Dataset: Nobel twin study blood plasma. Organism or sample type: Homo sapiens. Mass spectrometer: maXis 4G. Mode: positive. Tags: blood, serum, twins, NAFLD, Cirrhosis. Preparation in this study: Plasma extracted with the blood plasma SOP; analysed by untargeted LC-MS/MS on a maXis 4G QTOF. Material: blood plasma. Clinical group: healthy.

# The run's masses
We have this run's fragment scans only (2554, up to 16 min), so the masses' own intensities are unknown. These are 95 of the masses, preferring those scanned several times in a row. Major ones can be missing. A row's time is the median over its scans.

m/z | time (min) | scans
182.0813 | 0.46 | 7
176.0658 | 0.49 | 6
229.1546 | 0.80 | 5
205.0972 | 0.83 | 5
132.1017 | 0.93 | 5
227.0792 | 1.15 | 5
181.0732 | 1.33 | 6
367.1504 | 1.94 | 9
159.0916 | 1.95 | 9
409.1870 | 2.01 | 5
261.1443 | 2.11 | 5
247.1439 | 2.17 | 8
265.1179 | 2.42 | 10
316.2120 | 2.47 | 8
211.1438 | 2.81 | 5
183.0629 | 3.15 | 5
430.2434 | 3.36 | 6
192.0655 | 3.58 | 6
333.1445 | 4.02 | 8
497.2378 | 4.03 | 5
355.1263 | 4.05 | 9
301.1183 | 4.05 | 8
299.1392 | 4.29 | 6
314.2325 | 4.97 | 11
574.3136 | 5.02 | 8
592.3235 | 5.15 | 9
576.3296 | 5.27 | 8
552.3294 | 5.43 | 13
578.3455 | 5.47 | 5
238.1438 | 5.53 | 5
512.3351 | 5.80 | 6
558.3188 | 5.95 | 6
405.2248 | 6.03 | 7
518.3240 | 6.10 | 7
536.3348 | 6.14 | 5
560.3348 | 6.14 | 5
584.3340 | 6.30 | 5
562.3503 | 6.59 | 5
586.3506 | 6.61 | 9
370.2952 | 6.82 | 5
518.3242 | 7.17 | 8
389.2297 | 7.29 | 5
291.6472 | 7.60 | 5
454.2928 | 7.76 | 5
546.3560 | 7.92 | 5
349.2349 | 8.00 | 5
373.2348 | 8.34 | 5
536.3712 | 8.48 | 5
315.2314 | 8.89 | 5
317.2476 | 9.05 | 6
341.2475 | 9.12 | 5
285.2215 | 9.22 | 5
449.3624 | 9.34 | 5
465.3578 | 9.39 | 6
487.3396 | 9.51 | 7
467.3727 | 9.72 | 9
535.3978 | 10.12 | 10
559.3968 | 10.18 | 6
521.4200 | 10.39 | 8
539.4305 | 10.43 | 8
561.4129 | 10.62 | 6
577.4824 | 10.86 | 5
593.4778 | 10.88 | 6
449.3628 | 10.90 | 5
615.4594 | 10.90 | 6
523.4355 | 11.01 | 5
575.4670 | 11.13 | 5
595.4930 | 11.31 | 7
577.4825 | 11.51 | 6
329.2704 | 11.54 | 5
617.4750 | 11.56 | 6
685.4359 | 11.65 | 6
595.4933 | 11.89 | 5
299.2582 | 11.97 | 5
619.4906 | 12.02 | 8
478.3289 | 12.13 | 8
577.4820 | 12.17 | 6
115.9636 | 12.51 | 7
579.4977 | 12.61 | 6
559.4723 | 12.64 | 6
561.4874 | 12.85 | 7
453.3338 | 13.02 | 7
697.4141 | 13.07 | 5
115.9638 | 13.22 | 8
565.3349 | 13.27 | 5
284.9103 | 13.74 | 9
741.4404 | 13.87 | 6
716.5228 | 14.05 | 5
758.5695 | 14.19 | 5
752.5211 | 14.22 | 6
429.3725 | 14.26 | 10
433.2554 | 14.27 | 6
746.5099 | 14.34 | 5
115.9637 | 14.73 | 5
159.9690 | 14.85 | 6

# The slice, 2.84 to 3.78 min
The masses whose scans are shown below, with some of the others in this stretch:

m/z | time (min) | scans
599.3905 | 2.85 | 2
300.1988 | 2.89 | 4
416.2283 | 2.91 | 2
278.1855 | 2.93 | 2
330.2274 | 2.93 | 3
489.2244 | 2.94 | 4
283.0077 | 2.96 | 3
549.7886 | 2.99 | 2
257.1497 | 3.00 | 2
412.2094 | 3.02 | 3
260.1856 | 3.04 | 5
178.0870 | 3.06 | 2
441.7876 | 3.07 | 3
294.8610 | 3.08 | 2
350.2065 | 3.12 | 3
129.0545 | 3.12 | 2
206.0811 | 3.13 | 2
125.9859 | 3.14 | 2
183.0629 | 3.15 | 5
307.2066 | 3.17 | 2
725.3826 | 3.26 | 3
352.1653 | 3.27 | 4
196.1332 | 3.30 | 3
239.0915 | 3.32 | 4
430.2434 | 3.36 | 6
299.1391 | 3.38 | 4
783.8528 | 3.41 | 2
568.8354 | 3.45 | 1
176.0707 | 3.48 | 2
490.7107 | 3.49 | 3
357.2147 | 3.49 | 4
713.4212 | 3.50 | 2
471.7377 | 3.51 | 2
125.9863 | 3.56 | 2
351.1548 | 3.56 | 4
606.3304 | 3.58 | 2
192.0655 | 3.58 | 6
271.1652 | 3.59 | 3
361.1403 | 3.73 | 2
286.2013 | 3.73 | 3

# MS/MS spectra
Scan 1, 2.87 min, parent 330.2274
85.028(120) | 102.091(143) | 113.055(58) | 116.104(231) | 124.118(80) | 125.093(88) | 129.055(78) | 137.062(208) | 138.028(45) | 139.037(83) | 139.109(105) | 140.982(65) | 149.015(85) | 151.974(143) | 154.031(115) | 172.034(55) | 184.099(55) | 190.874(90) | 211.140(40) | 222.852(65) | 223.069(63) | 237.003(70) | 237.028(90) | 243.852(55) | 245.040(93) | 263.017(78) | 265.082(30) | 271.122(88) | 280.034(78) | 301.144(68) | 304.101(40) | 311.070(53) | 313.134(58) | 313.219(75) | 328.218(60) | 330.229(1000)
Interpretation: Fragments with one fitting formula: 129.055 C6H9O3+, 102.091 C5H12NO+, 85.028 C4H5O2+.

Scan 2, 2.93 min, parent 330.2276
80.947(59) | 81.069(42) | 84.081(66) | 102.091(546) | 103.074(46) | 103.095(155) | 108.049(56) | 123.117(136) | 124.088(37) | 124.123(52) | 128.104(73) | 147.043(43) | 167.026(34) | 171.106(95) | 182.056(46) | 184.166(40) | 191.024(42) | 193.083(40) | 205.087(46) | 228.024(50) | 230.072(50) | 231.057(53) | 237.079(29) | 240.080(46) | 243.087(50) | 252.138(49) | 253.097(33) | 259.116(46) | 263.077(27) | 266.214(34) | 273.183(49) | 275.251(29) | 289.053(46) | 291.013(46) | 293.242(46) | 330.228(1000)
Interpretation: Best ion formula, uncertain: C17H32NO5+. (p = 0.84).
Assigned peaks: 81.069 = C6H9+; 84.081 = C5H10N+; 102.091 = C5H12NO+; 103.074 = C5H11O2+; 123.117 = C9H15+; 330.228 = precursor

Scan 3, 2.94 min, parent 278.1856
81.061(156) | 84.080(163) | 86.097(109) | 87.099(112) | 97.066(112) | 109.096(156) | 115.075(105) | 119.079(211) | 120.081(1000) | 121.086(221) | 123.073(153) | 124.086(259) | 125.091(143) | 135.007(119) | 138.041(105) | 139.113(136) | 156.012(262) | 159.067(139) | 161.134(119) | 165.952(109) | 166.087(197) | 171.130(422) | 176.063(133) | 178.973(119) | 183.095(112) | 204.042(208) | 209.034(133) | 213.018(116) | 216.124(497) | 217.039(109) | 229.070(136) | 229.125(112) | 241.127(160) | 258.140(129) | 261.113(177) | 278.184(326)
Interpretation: Fragments with one fitting formula: 124.086 C6H10N3+, 120.081 C8H10N+, 115.075 C6H11O2+.

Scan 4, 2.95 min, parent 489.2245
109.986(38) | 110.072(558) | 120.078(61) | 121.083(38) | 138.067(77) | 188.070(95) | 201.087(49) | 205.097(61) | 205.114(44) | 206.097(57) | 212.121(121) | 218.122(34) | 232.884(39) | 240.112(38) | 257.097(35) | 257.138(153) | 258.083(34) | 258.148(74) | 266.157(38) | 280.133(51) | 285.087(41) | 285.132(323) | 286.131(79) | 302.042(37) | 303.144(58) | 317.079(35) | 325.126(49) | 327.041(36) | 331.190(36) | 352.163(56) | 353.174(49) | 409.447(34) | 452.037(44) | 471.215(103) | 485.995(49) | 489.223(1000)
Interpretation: Tentatively NC(Cc1cnc[nH]1)C(=O)NC(Cc1ccccc1)C(=O)NC(Cc1c[nH]c2ccccc12)C(=O)O or a related isomer (C26H28N6O4, [M+H]+). (p = 0.67).
Assigned peaks: 109.986 = C4NO3+; 138.067 = C6H8N3O+; 188.070 = C11H10NO2+; 201.087 = C8H13N2O4+; 205.097 = C11H13N2O2+; 206.097 = C15H12N+; 240.112 = C14H14N3O+; 258.148 = C16H20NO2+; 280.133 = C18H18NO2+; 303.144 = C15H19N4O3+; 352.163 = C18H20N6O2+•; 353.174 = C22H25O4+; 489.223 = precursor

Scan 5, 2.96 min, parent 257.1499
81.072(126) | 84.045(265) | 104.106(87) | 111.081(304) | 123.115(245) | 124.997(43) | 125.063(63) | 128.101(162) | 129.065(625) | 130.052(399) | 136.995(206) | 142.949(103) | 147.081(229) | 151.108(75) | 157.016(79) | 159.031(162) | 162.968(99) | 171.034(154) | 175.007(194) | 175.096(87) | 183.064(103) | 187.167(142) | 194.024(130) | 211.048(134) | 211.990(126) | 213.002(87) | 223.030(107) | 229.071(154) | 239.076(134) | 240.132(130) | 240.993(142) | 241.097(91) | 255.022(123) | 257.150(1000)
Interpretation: The ion is C12H21N2O4+. A better scan would help confirm this.

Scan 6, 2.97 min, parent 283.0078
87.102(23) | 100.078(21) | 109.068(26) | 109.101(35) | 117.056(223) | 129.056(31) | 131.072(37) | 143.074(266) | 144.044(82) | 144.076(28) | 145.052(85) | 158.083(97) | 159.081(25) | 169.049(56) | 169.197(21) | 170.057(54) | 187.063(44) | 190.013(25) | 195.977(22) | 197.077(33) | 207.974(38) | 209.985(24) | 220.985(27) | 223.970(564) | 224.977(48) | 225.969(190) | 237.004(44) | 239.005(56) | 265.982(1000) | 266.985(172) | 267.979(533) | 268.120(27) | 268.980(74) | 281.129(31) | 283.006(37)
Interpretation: Best ion formula, uncertain: C11H12BrN2O2+. A better scan would help confirm this.

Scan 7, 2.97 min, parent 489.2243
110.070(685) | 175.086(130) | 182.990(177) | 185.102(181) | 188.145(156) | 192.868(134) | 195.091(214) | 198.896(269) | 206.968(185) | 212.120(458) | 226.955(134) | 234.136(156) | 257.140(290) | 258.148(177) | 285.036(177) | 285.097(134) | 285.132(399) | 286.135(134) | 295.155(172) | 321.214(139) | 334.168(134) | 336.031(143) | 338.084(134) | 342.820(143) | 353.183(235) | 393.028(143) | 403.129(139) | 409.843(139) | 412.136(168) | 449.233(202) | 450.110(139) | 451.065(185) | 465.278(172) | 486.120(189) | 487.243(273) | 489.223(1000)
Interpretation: Best ion formula, uncertain: C26H29N6O4+. A better scan would help confirm this.

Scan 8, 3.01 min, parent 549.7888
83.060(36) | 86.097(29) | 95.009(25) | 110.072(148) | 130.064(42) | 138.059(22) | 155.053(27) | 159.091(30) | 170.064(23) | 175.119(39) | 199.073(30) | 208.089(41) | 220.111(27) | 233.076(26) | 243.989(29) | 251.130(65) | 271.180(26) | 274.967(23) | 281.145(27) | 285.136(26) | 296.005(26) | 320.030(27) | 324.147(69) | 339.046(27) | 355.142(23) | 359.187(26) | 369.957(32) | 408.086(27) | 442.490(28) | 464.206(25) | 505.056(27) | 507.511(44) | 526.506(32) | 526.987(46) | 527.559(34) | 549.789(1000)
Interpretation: Fragments with one fitting formula: 159.091 C10H11N2+, 83.060 C4H7N2+.

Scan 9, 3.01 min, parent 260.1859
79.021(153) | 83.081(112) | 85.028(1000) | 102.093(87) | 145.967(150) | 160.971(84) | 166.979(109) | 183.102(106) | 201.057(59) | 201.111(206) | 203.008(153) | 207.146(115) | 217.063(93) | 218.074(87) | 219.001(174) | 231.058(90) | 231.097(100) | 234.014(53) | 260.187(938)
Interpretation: Mass differences fit C3H9N to 201.111. Fragments with one fitting formula: 85.028 C4H5O2+. Tentative formulas, best first: C13H26NO4+, score 0.19.

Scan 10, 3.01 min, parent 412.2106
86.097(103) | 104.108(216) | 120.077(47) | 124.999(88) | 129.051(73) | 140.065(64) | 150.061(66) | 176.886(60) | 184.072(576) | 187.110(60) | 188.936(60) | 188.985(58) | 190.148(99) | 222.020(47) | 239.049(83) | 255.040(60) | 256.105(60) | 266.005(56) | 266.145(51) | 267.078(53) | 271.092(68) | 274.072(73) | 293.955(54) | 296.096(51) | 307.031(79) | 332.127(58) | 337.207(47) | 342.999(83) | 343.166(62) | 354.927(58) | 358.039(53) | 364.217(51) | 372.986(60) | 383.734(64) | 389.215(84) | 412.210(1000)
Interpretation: Best ion formula, uncertain: C17H35NO8P+. A better scan would help confirm this.

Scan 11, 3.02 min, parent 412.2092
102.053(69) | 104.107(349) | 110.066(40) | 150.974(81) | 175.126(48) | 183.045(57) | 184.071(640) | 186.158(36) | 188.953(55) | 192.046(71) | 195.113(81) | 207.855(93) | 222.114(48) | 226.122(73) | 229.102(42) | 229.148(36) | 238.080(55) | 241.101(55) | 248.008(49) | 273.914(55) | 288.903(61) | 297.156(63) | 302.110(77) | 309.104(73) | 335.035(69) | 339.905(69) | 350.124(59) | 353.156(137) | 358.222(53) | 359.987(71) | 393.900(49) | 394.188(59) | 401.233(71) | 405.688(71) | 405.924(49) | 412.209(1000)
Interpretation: Best ion formula, uncertain: C17H35NO8P+. A better scan would help confirm this.

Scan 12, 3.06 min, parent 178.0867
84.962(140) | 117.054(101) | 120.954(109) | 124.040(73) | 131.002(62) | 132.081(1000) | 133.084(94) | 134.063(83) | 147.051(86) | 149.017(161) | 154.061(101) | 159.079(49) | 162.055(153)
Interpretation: Best ion formula, uncertain: C10H12NO2+. (p = 0.74).
Assigned peaks: 124.040 = C6H6NO2+; 132.081 = C9H10N+; 162.055 = C9H8NO2+

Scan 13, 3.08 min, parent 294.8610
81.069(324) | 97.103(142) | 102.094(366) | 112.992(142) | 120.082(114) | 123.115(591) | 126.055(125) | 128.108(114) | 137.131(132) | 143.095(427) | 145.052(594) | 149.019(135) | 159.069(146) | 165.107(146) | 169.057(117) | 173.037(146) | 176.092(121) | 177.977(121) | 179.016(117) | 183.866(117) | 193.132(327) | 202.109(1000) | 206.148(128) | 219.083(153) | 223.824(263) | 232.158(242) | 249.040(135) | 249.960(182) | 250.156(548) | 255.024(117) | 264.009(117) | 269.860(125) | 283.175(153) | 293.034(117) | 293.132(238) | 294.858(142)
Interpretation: Fragments with one fitting formula: 81.069 C6H9+.

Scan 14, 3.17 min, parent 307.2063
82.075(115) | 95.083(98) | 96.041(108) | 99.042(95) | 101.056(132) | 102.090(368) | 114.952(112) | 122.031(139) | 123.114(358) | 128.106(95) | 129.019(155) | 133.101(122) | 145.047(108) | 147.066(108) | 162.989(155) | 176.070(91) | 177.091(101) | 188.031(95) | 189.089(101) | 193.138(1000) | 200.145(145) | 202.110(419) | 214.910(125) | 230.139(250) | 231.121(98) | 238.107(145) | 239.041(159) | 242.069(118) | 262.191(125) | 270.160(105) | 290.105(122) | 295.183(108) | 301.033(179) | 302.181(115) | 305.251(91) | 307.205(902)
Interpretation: Fragments with one fitting formula: 133.101 C10H13+.

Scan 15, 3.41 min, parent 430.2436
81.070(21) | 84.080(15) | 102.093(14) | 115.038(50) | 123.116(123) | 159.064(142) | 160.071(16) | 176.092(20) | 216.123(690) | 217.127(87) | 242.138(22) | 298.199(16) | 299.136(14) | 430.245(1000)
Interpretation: Likely formula C21H35NO8 ([M+H]+, ion C21H36NO8+). (p = 0.99). Likely class: Carboxylic acids and derivatives.
Assigned peaks: 115.038 = C5H7O3+; 123.116 = C9H15+; 159.064 = C7H11O4+; 216.123 = C10H18NO4+; 430.245 = precursor
Candidates for C21H35NO8 [M+H]+, with the chance of each: COC(=O)CCC(=O)OCCN1C(C)(C)CC(OC(=O)CCC(=O)OC)CC1(C)C 0.55; something else 0.45

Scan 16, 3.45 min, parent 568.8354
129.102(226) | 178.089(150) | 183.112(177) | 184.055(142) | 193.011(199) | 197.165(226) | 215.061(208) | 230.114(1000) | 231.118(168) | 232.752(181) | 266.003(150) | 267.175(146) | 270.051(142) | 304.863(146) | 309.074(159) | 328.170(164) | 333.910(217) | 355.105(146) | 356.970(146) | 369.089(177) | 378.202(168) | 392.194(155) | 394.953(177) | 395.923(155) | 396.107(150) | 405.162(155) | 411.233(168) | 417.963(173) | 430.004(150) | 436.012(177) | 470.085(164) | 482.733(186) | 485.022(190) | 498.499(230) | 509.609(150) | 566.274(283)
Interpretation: Fragments with one fitting formula: 129.102 C6H13N2O+.

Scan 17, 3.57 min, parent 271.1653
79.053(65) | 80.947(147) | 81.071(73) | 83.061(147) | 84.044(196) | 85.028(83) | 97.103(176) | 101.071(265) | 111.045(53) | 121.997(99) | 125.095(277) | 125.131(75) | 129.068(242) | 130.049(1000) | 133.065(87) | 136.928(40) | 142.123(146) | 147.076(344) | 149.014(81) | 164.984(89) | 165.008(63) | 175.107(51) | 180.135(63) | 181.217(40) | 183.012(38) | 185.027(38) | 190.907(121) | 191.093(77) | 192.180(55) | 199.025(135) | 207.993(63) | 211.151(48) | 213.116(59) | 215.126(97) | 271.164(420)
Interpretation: Likely formula C13H22N2O4 ([M+H]+, ion C13H23N2O4+). (p = 0.91). Likely class: Carboxylic acids and derivatives.
Assigned peaks: 83.061 = C4H7N2+; 84.044 = C4H6NO+; 85.028 = C4H5O2+; 101.071 = C4H9N2O+; 111.045 = C6H7O2+; 125.095 = C8H13O+; 130.049 = C5H8NO3+; 133.065 = C9H9O+; 142.123 = C8H16NO+; 147.076 = C5H11N2O3+; 175.107 = C7H15N2O3+; 215.126 = C11H19O4+; 271.164 = precursor

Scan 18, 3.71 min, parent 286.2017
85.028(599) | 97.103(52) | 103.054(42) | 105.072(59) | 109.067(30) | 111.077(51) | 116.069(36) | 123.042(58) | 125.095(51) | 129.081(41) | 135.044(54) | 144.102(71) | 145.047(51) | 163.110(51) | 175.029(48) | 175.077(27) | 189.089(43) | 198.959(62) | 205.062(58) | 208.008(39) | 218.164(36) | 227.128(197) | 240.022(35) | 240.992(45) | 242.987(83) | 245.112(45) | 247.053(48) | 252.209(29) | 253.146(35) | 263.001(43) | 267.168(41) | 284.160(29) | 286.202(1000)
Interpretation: Fragments are those of a acylcarnitine. Mass fits CAR 8:1, C15H27NO4, as [M+H]+. The chain is known only by its carbons and double bonds.
Assigned peaks: 85.028 = C4H5O2+; 103.054 = C8H7+; 125.095 = C8H13O+; 135.044 = C8H7O2+; 144.102 = C7H14NO2+; 227.128 = C12H19O4+; 286.202 = precursor

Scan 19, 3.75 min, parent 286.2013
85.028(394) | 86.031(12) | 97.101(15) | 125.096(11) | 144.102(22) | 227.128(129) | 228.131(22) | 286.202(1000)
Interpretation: The ion is C15H28NO4+. (p = 1.00). Likely class: Fatty Acyls.
Assigned peaks: 85.028 = C4H5O2+; 144.102 = C7H14NO2+; 227.128 = C12H19O4+; 286.202 = precursor

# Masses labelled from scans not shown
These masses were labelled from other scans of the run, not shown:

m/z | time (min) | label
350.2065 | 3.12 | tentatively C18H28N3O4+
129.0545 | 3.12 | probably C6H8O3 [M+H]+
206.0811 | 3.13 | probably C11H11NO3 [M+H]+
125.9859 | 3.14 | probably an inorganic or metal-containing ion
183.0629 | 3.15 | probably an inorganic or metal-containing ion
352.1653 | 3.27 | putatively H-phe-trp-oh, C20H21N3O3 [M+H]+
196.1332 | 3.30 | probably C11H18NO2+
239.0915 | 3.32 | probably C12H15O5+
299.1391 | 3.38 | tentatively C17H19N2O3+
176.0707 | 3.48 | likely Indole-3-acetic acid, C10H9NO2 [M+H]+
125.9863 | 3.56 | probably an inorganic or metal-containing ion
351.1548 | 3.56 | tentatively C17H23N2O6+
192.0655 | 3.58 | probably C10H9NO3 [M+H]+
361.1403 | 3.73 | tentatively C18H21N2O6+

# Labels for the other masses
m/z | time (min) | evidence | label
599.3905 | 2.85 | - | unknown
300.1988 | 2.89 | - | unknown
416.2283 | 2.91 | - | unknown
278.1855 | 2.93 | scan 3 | unknown
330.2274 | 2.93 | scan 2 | tentatively C17H32NO5+
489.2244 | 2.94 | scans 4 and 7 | tentatively NC(Cc1cnc[nH]1)C(=O)NC(Cc1ccccc1)C(=O)NC(Cc1c[nH]c2ccccc12)C(=O)O or an isomer, C26H28N6O4 [M+H]+
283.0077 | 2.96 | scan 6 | tentatively C11H12BrN2O2+
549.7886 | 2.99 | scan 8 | unknown
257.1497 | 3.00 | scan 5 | probably C12H21N2O4+
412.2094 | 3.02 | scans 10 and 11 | tentatively C17H35NO8P+
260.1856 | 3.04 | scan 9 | unknown
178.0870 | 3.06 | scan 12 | tentatively C10H12NO2+
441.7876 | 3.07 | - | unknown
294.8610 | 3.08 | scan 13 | unknown
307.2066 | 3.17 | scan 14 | unknown
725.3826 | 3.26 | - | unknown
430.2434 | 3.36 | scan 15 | probably C21H35NO8 [M+H]+
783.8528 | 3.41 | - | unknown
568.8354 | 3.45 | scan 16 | unknown
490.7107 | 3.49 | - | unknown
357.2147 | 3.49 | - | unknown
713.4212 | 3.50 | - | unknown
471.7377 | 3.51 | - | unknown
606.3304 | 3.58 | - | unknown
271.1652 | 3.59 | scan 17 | probably C13H22N2O4 [M+H]+
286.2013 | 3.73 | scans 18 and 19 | CAR 8:1, C15H27NO4 [M+H]+